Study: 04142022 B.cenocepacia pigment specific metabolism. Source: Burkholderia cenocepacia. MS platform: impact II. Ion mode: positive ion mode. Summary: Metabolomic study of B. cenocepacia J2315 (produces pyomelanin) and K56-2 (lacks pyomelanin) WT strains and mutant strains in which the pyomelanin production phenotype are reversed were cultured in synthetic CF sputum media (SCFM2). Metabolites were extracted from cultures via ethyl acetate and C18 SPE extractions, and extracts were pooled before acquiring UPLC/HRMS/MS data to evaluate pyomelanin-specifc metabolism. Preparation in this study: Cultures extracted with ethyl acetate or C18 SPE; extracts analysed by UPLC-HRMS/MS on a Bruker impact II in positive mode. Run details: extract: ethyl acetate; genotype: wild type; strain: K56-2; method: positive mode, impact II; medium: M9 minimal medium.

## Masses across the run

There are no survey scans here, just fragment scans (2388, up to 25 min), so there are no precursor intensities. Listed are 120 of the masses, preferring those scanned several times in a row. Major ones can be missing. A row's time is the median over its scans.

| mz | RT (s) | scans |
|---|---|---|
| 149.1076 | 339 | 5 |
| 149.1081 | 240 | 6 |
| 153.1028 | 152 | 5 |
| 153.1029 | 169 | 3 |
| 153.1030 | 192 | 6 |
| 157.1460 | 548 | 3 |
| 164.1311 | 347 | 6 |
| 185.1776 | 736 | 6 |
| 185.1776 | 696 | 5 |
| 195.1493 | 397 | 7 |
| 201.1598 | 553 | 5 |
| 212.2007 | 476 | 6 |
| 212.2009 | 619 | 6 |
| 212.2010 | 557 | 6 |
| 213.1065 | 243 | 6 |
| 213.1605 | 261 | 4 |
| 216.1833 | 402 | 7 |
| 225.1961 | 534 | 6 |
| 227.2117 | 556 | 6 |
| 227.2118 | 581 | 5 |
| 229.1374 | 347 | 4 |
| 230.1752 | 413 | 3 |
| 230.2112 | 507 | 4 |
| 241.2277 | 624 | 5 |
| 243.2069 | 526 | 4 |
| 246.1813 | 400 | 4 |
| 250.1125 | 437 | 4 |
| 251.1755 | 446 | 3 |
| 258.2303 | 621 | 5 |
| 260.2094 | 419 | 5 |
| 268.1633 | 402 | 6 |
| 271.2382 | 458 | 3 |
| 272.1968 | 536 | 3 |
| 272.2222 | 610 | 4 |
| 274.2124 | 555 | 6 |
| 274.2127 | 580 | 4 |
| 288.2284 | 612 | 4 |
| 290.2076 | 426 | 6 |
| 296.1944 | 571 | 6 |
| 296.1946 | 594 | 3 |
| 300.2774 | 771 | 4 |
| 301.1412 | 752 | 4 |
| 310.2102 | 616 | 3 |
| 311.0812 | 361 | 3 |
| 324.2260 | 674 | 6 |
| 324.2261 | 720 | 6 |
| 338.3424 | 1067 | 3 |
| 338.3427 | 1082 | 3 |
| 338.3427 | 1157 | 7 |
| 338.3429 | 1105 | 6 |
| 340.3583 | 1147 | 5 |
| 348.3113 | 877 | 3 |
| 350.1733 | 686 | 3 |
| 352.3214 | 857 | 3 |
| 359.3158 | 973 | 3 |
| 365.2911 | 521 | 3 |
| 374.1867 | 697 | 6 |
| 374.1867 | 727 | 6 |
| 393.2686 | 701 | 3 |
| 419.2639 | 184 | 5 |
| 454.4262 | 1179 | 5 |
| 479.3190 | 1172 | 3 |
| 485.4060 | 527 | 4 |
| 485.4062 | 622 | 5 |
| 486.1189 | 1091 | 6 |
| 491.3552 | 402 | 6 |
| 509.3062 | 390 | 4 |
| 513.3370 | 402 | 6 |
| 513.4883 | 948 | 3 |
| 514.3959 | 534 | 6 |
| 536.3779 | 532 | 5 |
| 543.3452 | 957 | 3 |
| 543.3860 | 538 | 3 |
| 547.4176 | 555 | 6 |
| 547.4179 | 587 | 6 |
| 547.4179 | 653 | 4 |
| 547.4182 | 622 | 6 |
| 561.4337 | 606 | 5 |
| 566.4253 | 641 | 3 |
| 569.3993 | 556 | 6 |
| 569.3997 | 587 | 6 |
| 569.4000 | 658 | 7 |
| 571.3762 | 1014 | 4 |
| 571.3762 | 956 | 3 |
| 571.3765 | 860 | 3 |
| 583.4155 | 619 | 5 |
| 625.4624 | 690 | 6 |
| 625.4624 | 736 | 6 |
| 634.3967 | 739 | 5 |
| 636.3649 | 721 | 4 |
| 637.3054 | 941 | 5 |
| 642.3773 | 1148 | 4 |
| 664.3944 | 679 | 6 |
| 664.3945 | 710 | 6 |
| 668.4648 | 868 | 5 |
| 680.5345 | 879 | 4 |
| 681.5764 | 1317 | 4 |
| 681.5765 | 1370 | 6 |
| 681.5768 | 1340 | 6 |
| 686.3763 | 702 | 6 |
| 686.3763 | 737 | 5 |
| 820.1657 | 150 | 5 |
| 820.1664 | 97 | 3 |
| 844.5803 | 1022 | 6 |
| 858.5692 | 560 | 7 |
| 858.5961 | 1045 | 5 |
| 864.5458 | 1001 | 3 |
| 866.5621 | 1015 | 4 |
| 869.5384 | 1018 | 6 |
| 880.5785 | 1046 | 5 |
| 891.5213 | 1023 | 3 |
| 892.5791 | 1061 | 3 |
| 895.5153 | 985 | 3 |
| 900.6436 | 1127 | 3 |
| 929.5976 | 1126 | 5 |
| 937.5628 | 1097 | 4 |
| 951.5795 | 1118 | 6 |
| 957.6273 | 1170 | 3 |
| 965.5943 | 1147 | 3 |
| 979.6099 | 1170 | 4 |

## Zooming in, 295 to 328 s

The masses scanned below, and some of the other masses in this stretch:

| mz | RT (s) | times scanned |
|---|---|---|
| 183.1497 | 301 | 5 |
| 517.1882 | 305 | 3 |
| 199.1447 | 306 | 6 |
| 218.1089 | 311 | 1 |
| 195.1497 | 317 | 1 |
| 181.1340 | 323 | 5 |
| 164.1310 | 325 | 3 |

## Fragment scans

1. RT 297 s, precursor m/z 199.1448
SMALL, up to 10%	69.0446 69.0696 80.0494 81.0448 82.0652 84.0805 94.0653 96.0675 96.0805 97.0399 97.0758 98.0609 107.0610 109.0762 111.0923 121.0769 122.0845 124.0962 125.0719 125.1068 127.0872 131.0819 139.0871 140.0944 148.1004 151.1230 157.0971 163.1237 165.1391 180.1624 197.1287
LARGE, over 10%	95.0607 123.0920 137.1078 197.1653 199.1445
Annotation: Ion formula probably C10H19N2O2+.
Peak formulas, by exact mass:
- 199.1445 C10H19N2O2+ precursor
- 163.1237 C10H15N2+ (2 H2O lost)
- 157.0971 C7H13N2O2+ (C3H6 lost)
- 151.1230 C9H15N2+ (CH4O2 lost)
- 139.0871 C7H11N2O+ (C3H8O lost)
- 137.1078 C8H13N2+ (C2H6O2 lost)
- 131.0819 C5H11N2O2+ (C5H8 lost)
- 127.0872 C6H11N2O+ (C4H8O lost)
- 125.1068 C7H13N2+ (C3H6O2 lost)
- 125.0719 C6H9N2O+ (C4H10O lost)
- 123.0920 C7H11N2+ (C3H8O2 lost)
- 122.0845 C7H10N2+•
- 121.0769 C7H9N2+
- 111.0923 C6H11N2+ (C4H8O2 lost)
- 109.0762 C6H9N2+ (C4H10O2 lost)
- 107.0610 C6H7N2+
- 98.0609 C5H8NO+ (C5H11NO lost)
- 97.0758 C5H9N2+ (C5H10O2 lost)
- 97.0399 C4H5N2O+ (C6H14O lost)
- 96.0805 C6H10N+ (C4H9NO2 lost)
- 95.0607 C5H7N2+ (C5H12O2 lost)
- 94.0653 C6H8N+ (C4H11NO2 lost)
- 84.0805 C5H10N+ (C5H9NO2 lost)
- 82.0652 C5H8N+ (C5H11NO2 lost)
- 81.0448 C4H5N2+ (C6H14O2 lost)
- 80.0494 C5H6N+ (C5H13NO2 lost)
- 69.0696 C5H9+ (C5H10N2O2 lost)
- 69.0446 C3H5N2+ (C7H14O2 lost)

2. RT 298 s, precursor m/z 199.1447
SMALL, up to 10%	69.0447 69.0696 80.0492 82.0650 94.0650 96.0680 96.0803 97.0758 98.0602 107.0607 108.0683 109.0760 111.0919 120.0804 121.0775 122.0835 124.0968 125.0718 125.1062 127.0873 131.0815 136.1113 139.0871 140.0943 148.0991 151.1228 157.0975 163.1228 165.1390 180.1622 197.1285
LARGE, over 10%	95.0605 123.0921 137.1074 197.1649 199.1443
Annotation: Ion formula probably C10H19N2O2+.
Peak formulas, by exact mass:
- 199.1443 C10H19N2O2+ precursor
- 163.1228 C10H15N2+ (2 H2O lost)
- 157.0975 C7H13N2O2+ (C3H6 lost)
- 151.1228 C9H15N2+ (CH4O2 lost)
- 148.0991 C9H12N2+•
- 139.0871 C7H11N2O+ (C3H8O lost)
- 137.1074 C8H13N2+ (C2H6O2 lost)
- 136.1113 C9H14N+ (CH5NO2 lost)
- 131.0815 C5H11N2O2+ (C5H8 lost)
- 127.0873 C6H11N2O+ (C4H8O lost)
- 125.0718 C6H9N2O+ (C4H10O lost)
- 123.0921 C7H11N2+ (C3H8O2 lost)
- 122.0835 C7H10N2+•
- 120.0804 C8H10N+
- 111.0919 C6H11N2+ (C4H8O2 lost)
- 109.0760 C6H9N2+ (C4H10O2 lost)
- 108.0683 C6H8N2+•
- 107.0607 C6H7N2+
- 98.0602 C5H8NO+ (C5H11NO lost)
- 97.0758 C5H9N2+ (C5H10O2 lost)
- 96.0803 C6H10N+ (C4H9NO2 lost)
- 95.0605 C5H7N2+ (C5H12O2 lost)
- 94.0650 C6H8N+ (C4H11NO2 lost)
- 82.0650 C5H8N+ (C5H11NO2 lost)
- 80.0492 C5H6N+ (C5H13NO2 lost)
- 69.0696 C5H9+ (C5H10N2O2 lost)
- 69.0447 C3H5N2+ (C7H14O2 lost)

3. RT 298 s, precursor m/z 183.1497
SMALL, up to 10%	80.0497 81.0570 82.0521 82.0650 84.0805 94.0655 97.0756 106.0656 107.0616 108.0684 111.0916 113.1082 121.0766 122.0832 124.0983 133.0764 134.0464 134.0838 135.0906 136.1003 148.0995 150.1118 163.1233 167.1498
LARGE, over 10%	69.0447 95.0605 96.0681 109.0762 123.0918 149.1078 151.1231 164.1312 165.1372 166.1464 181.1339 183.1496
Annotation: Ion formula C10H19N2O+; adduct and structure open.
Peak formulas, by exact mass:
- 183.1496 C10H19N2O+ precursor
- 164.1312 C10H16N2+•
- 151.1231 C9H15N2+ (CH4O lost)
- 149.1078 C9H13N2+
- 123.0918 C7H11N2+ (C3H8O lost)
- 121.0766 C7H9N2+
- 111.0916 C6H11N2+ (C4H8O lost)
- 109.0762 C6H9N2+ (C4H10O lost)
- 106.0656 C7H8N+
- 95.0605 C5H7N2+ (C5H12O lost)
- 94.0655 C6H8N+ (C4H11NO lost)
- 82.0650 C5H8N+ (C5H11NO lost)
- 80.0497 C5H6N+ (C5H13NO lost)
- 69.0447 C3H5N2+ (C7H14O lost)

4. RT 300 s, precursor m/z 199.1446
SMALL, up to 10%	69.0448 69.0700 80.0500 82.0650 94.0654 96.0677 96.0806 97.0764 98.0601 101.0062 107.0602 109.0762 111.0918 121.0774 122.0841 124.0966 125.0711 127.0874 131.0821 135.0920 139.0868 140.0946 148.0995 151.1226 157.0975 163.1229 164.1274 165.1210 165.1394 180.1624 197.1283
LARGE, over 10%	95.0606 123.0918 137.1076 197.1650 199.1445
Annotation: Ion formula probably C10H19N2O2+.
Peak formulas, by exact mass:
- 199.1445 C10H19N2O2+ precursor
- 163.1229 C10H15N2+ (2 H2O lost)
- 157.0975 C7H13N2O2+ (C3H6 lost)
- 151.1226 C9H15N2+ (CH4O2 lost)
- 148.0995 C9H12N2+•
- 139.0868 C7H11N2O+ (C3H8O lost)
- 137.1076 C8H13N2+ (C2H6O2 lost)
- 135.0920 C8H11N2+
- 131.0821 C5H11N2O2+ (C5H8 lost)
- 127.0874 C6H11N2O+ (C4H8O lost)
- 125.0711 C6H9N2O+ (C4H10O lost)
- 123.0918 C7H11N2+ (C3H8O2 lost)
- 122.0841 C7H10N2+•
- 111.0918 C6H11N2+ (C4H8O2 lost)
- 109.0762 C6H9N2+ (C4H10O2 lost)
- 107.0602 C6H7N2+
- 98.0601 C5H8NO+ (C5H11NO lost)
- 97.0764 C5H9N2+ (C5H10O2 lost)
- 96.0806 C6H10N+ (C4H9NO2 lost)
- 95.0606 C5H7N2+ (C5H12O2 lost)
- 94.0654 C6H8N+ (C4H11NO2 lost)
- 82.0650 C5H8N+ (C5H11NO2 lost)
- 80.0500 C5H6N+ (C5H13NO2 lost)
- 69.0700 C5H9+ (C5H10N2O2 lost)
- 69.0448 C3H5N2+ (C7H14O2 lost)

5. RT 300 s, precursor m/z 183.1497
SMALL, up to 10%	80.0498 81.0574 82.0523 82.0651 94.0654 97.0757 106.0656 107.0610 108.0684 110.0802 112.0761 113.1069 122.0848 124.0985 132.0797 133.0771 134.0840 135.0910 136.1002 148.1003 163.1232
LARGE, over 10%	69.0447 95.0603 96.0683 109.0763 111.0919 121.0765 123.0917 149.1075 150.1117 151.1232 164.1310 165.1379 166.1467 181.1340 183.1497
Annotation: Ion formula C10H19N2O+; adduct and structure open.
Peak formulas, by exact mass:
- 183.1497 C10H19N2O+ precursor
- 165.1379 C10H17N2+ (H2O lost)
- 164.1310 C10H16N2+•
- 151.1232 C9H15N2+ (CH4O lost)
- 149.1075 C9H13N2+
- 135.0910 C8H11N2+
- 123.0917 C7H11N2+ (C3H8O lost)
- 121.0765 C7H9N2+
- 111.0919 C6H11N2+ (C4H8O lost)
- 109.0763 C6H9N2+ (C4H10O lost)
- 106.0656 C7H8N+
- 97.0757 C5H9N2+ (C5H10O lost)
- 95.0603 C5H7N2+ (C5H12O lost)
- 94.0654 C6H8N+ (C4H11NO lost)
- 82.0651 C5H8N+ (C5H11NO lost)
- 80.0498 C5H6N+ (C5H13NO lost)
- 69.0447 C3H5N2+ (C7H14O lost)

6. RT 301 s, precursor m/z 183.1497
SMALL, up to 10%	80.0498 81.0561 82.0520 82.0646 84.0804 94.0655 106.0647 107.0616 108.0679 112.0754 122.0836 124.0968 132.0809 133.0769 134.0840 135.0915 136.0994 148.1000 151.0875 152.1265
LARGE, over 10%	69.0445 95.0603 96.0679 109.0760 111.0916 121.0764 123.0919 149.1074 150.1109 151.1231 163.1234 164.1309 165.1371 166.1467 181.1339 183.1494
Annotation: Ion formula C10H19N2O+; adduct and structure open.
Peak formulas, by exact mass:
- 183.1494 C10H19N2O+ precursor
- 164.1309 C10H16N2+•
- 151.1231 C9H15N2+ (CH4O lost)
- 149.1074 C9H13N2+
- 135.0915 C8H11N2+
- 123.0919 C7H11N2+ (C3H8O lost)
- 121.0764 C7H9N2+
- 111.0916 C6H11N2+ (C4H8O lost)
- 109.0760 C6H9N2+ (C4H10O lost)
- 106.0647 C7H8N+
- 95.0603 C5H7N2+ (C5H12O lost)
- 94.0655 C6H8N+ (C4H11NO lost)
- 82.0646 C5H8N+ (C5H11NO lost)
- 80.0498 C5H6N+ (C5H13NO lost)
- 69.0445 C3H5N2+ (C7H14O lost)

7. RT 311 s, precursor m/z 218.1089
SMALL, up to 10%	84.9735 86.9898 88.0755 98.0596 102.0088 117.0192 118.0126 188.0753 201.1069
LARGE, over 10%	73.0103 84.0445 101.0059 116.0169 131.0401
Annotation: No confident match or formula.

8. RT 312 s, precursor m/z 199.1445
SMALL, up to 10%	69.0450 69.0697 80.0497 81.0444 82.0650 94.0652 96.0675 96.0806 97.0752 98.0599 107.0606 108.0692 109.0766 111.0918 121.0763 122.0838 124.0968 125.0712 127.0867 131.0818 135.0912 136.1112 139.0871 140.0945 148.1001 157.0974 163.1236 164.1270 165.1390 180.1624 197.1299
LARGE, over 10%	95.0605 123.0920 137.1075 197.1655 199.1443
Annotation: Ion formula probably C10H19N2O2+.
Peak formulas, by exact mass:
- 199.1443 C10H19N2O2+ precursor
- 163.1236 C10H15N2+ (2 H2O lost)
- 157.0974 C7H13N2O2+ (C3H6 lost)
- 148.1001 C9H12N2+•
- 139.0871 C7H11N2O+ (C3H8O lost)
- 137.1075 C8H13N2+ (C2H6O2 lost)
- 136.1112 C9H14N+ (CH5NO2 lost)
- 135.0912 C8H11N2+
- 131.0818 C5H11N2O2+ (C5H8 lost)
- 127.0867 C6H11N2O+ (C4H8O lost)
- 125.0712 C6H9N2O+ (C4H10O lost)
- 123.0920 C7H11N2+ (C3H8O2 lost)
- 122.0838 C7H10N2+•
- 121.0763 C7H9N2+
- 111.0918 C6H11N2+ (C4H8O2 lost)
- 109.0766 C6H9N2+ (C4H10O2 lost)
- 107.0606 C6H7N2+
- 98.0599 C5H8NO+ (C5H11NO lost)
- 97.0752 C5H9N2+ (C5H10O2 lost)
- 96.0806 C6H10N+ (C4H9NO2 lost)
- 95.0605 C5H7N2+ (C5H12O2 lost)
- 94.0652 C6H8N+ (C4H11NO2 lost)
- 82.0650 C5H8N+ (C5H11NO2 lost)
- 81.0444 C4H5N2+ (C6H14O2 lost)
- 80.0497 C5H6N+ (C5H13NO2 lost)
- 69.0697 C5H9+ (C5H10N2O2 lost)
- 69.0450 C3H5N2+ (C7H14O2 lost)

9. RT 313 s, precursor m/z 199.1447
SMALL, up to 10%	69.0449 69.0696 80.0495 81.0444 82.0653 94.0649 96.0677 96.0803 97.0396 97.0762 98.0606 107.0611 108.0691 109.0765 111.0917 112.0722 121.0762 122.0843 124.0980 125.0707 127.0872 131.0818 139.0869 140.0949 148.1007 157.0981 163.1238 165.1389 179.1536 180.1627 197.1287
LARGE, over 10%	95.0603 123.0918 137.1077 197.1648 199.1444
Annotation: Ion formula probably C10H19N2O2+.
Peak formulas, by exact mass:
- 199.1444 C10H19N2O2+ precursor
- 163.1238 C10H15N2+ (2 H2O lost)
- 139.0869 C7H11N2O+ (C3H8O lost)
- 137.1077 C8H13N2+ (C2H6O2 lost)
- 131.0818 C5H11N2O2+ (C5H8 lost)
- 127.0872 C6H11N2O+ (C4H8O lost)
- 125.0707 C6H9N2O+ (C4H10O lost)
- 123.0918 C7H11N2+ (C3H8O2 lost)
- 122.0843 C7H10N2+•
- 121.0762 C7H9N2+
- 111.0917 C6H11N2+ (C4H8O2 lost)
- 109.0765 C6H9N2+ (C4H10O2 lost)
- 107.0611 C6H7N2+
- 98.0606 C5H8NO+ (C5H11NO lost)
- 97.0762 C5H9N2+ (C5H10O2 lost)
- 97.0396 C4H5N2O+ (C6H14O lost)
- 96.0803 C6H10N+ (C4H9NO2 lost)
- 95.0603 C5H7N2+ (C5H12O2 lost)
- 94.0649 C6H8N+ (C4H11NO2 lost)
- 82.0653 C5H8N+ (C5H11NO2 lost)
- 81.0444 C4H5N2+ (C6H14O2 lost)
- 80.0495 C5H6N+ (C5H13NO2 lost)
- 69.0696 C5H9+ (C5H10N2O2 lost)
- 69.0449 C3H5N2+ (C7H14O2 lost)

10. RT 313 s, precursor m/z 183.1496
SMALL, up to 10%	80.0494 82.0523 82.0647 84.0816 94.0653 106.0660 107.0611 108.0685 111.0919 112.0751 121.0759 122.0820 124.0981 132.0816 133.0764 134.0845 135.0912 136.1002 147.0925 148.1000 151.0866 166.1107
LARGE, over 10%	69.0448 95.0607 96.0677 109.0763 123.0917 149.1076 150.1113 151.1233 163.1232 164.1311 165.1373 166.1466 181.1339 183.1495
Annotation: Ion formula C10H19N2O+; adduct and structure open.
Peak formulas, by exact mass:
- 183.1495 C10H19N2O+ precursor
- 164.1311 C10H16N2+•
- 151.1233 C9H15N2+ (CH4O lost)
- 149.1076 C9H13N2+
- 123.0917 C7H11N2+ (C3H8O lost)
- 121.0759 C7H9N2+
- 111.0919 C6H11N2+ (C4H8O lost)
- 109.0763 C6H9N2+ (C4H10O lost)
- 106.0660 C7H8N+
- 95.0607 C5H7N2+ (C5H12O lost)
- 94.0653 C6H8N+ (C4H11NO lost)
- 69.0448 C3H5N2+ (C7H14O lost)

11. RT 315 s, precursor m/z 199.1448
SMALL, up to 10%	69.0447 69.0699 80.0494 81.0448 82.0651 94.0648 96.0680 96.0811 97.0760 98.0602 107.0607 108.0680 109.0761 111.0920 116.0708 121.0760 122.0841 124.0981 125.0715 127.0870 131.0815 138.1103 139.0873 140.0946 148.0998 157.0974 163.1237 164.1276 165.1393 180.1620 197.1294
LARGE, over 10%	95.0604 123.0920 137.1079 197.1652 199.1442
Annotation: Ion formula probably C10H19N2O2+.
Peak formulas, by exact mass:
- 199.1442 C10H19N2O2+ precursor
- 163.1237 C10H15N2+ (2 H2O lost)
- 157.0974 C7H13N2O2+ (C3H6 lost)
- 139.0873 C7H11N2O+ (C3H8O lost)
- 137.1079 C8H13N2+ (C2H6O2 lost)
- 131.0815 C5H11N2O2+ (C5H8 lost)
- 127.0870 C6H11N2O+ (C4H8O lost)
- 125.0715 C6H9N2O+ (C4H10O lost)
- 123.0920 C7H11N2+ (C3H8O2 lost)
- 121.0760 C7H9N2+
- 116.0708 C5H10NO2+ (C5H9N lost)
- 111.0920 C6H11N2+ (C4H8O2 lost)
- 109.0761 C6H9N2+ (C4H10O2 lost)
- 107.0607 C6H7N2+
- 98.0602 C5H8NO+ (C5H11NO lost)
- 97.0760 C5H9N2+ (C5H10O2 lost)
- 96.0811 C6H10N+ (C4H9NO2 lost)
- 95.0604 C5H7N2+ (C5H12O2 lost)
- 94.0648 C6H8N+ (C4H11NO2 lost)
- 82.0651 C5H8N+ (C5H11NO2 lost)
- 81.0448 C4H5N2+ (C6H14O2 lost)
- 80.0494 C5H6N+ (C5H13NO2 lost)
- 69.0699 C5H9+ (C5H10N2O2 lost)
- 69.0447 C3H5N2+ (C7H14O2 lost)

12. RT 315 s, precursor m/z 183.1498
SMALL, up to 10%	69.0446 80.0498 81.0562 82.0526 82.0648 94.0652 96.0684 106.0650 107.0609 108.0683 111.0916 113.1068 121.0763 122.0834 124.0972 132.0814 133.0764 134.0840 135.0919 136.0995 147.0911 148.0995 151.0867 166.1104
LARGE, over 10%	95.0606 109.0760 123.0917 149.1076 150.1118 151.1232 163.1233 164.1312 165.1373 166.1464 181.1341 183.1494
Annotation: Ion formula C10H19N2O+; adduct and structure open.
Peak formulas, by exact mass:
- 183.1494 C10H19N2O+ precursor
- 164.1312 C10H16N2+•
- 151.1232 C9H15N2+ (CH4O lost)
- 149.1076 C9H13N2+
- 135.0919 C8H11N2+
- 123.0917 C7H11N2+ (C3H8O lost)
- 121.0763 C7H9N2+
- 111.0916 C6H11N2+ (C4H8O lost)
- 109.0760 C6H9N2+ (C4H10O lost)
- 106.0650 C7H8N+
- 95.0606 C5H7N2+ (C5H12O lost)
- 94.0652 C6H8N+ (C4H11NO lost)
- 82.0648 C5H8N+ (C5H11NO lost)
- 80.0498 C5H6N+ (C5H13NO lost)
- 69.0446 C3H5N2+ (C7H14O lost)

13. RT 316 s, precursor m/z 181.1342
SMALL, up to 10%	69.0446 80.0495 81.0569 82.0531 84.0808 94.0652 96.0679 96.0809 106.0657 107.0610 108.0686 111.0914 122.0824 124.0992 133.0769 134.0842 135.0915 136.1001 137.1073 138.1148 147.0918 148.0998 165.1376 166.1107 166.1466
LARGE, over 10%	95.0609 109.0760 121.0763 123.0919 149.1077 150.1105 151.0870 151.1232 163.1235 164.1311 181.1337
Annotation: Ion formula C10H17N2O+; adduct and structure open.
Peak formulas, by exact mass:
- 181.1337 C10H17N2O+ precursor
- 164.1311 C10H16N2+•
- 163.1235 C10H15N2+ (H2O lost)
- 151.1232 C9H15N2+ (CH2O lost)
- 151.0870 C8H11N2O+ (C2H6 lost)
- 149.1077 C9H13N2+ (CH4O lost)
- 147.0918 C9H11N2+
- 133.0769 C8H9N2+
- 123.0919 C7H11N2+ (C3H6O lost)
- 121.0763 C7H9N2+ (C3H8O lost)
- 111.0914 C6H11N2+ (C4H6O lost)
- 109.0760 C6H9N2+ (C4H8O lost)
- 107.0610 C6H7N2+ (C4H10O lost)
- 106.0657 C7H8N+ (C3H9NO lost)
- 96.0809 C6H10N+ (C4H7NO lost)
- 95.0609 C5H7N2+ (C5H10O lost)
- 94.0652 C6H8N+ (C4H9NO lost)
- 80.0495 C5H6N+ (C5H11NO lost)
- 69.0446 C3H5N2+ (C7H12O lost)

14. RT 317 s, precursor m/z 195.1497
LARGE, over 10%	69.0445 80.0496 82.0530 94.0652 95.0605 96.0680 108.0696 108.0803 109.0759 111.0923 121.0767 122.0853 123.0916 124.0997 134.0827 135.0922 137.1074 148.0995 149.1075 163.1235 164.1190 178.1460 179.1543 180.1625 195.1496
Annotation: Ion formula probably C11H19N2O+.
Peak formulas, by exact mass:
- 195.1496 C11H19N2O+ precursor
- 178.1460 C11H18N2+•
- 163.1235 C10H15N2+ (CH4O lost)
- 149.1075 C9H13N2+ (C2H6O lost)
- 148.0995 C9H12N2+•
- 137.1074 C8H13N2+ (C3H6O lost)
- 135.0922 C8H11N2+ (C3H8O lost)
- 134.0827 C8H10N2+•
- 123.0916 C7H11N2+ (C4H8O lost)
- 121.0767 C7H9N2+ (C4H10O lost)
- 111.0923 C6H11N2+ (C5H8O lost)
- 109.0759 C6H9N2+ (C5H10O lost)
- 108.0803 C7H10N+ (C4H9NO lost)
- 95.0605 C5H7N2+ (C6H12O lost)
- 94.0652 C6H8N+ (C5H11NO lost)
- 80.0496 C5H6N+ (C6H13NO lost)
- 69.0445 C3H5N2+ (C8H14O lost)

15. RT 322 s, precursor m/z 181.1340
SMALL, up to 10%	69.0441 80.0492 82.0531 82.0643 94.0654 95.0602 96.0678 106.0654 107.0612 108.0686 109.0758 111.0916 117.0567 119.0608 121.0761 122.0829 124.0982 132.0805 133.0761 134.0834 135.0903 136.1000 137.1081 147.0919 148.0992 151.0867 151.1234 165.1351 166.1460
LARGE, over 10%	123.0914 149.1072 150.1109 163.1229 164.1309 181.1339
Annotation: Likely formula C10H16N2O ([M+H]+, ion C10H17N2O+).
Peak formulas, by exact mass:
- 181.1339 C10H17N2O+ precursor
- 164.1309 C10H16N2+•
- 163.1229 C10H15N2+ (H2O lost)
- 151.1234 C9H15N2+ (CH2O lost)
- 149.1072 C9H13N2+ (CH4O lost)
- 133.0761 C8H9N2+
- 123.0914 C7H11N2+ (C3H6O lost)
- 121.0761 C7H9N2+ (C3H8O lost)
- 109.0758 C6H9N2+ (C4H8O lost)
- 95.0602 C5H7N2+ (C5H10O lost)
Structure candidates for C10H16N2O [M+H]+, most likely first:
- 1-oxido-2,5-di(propan-2-yl)pyrazin-1-ium, CC(C)c1c[n+]([O-])c(C(C)C)cn1, p=0.27
- something else, p=0.73

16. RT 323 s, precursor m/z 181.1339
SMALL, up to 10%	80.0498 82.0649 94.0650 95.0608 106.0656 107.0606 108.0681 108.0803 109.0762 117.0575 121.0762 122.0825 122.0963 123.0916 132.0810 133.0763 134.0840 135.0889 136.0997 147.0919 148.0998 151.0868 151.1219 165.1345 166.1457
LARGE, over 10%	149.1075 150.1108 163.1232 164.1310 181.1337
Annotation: Likely formula C10H16N2O ([M+H]+, ion C10H17N2O+).
Peak formulas, by exact mass:
- 181.1337 C10H17N2O+ precursor
- 164.1310 C10H16N2+•
- 163.1232 C10H15N2+ (H2O lost)
- 149.1075 C9H13N2+ (CH4O lost)
- 133.0763 C8H9N2+
- 123.0916 C7H11N2+ (C3H6O lost)
- 121.0762 C7H9N2+ (C3H8O lost)
Structure candidates for C10H16N2O [M+H]+, most likely first:
- 1-oxido-2,5-di(propan-2-yl)pyrazin-1-ium, CC(C)c1c[n+]([O-])c(C(C)C)cn1, p=0.27
- something else, p=0.73

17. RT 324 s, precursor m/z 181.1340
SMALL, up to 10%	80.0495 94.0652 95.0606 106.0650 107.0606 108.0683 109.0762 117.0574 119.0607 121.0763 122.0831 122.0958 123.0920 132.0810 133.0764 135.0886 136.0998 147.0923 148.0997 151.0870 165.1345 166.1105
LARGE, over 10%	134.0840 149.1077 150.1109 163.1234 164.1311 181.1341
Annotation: Likely formula C10H16N2O ([M+H]+, ion C10H17N2O+).
Peak formulas, by exact mass:
- 181.1341 C10H17N2O+ precursor
- 164.1311 C10H16N2+•
- 163.1234 C10H15N2+ (H2O lost)
- 149.1077 C9H13N2+ (CH4O lost)
- 134.0840 C8H10N2+•
- 133.0764 C8H9N2+
- 121.0763 C7H9N2+ (C3H8O lost)
Structure candidates for C10H16N2O [M+H]+, most likely first:
- 1-oxido-2,5-di(propan-2-yl)pyrazin-1-ium, CC(C)c1c[n+]([O-])c(C(C)C)cn1, p=0.27
- something else, p=0.73

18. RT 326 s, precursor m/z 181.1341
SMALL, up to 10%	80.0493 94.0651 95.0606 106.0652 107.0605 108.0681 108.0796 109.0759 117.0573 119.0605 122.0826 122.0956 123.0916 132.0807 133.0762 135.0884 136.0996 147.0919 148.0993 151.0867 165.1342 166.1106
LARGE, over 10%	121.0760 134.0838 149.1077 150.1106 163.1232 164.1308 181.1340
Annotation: Likely formula C10H16N2O ([M+H]+, ion C10H17N2O+).
Peak formulas, by exact mass:
- 181.1340 C10H17N2O+ precursor
- 164.1308 C10H16N2+•
- 163.1232 C10H15N2+ (H2O lost)
- 151.0867 C8H11N2O+ (C2H6 lost)
- 149.1077 C9H13N2+ (CH4O lost)
- 134.0838 C8H10N2+•
- 133.0762 C8H9N2+
- 121.0760 C7H9N2+ (C3H8O lost)
Structure candidates for C10H16N2O [M+H]+, most likely first:
- 1-oxido-2,5-di(propan-2-yl)pyrazin-1-ium, CC(C)c1c[n+]([O-])c(C(C)C)cn1, p=0.27
- something else, p=0.73

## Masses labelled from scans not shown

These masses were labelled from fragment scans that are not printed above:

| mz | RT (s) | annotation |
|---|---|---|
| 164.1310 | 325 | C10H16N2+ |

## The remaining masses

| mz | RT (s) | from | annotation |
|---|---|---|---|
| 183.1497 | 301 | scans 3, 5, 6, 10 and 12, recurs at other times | C10H19N2O+ (perhaps background, or a peak's tail) |
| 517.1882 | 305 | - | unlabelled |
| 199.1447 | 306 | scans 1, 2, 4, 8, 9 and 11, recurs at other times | tentatively C10H19N2O2+ (perhaps background, or a peak's tail) |
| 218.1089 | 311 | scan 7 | unlabelled |
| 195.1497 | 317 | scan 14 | tentatively C11H19N2O+ |
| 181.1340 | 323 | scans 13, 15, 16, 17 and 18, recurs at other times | probably C10H16N2O [M+H]+ (perhaps background, or a peak's tail) |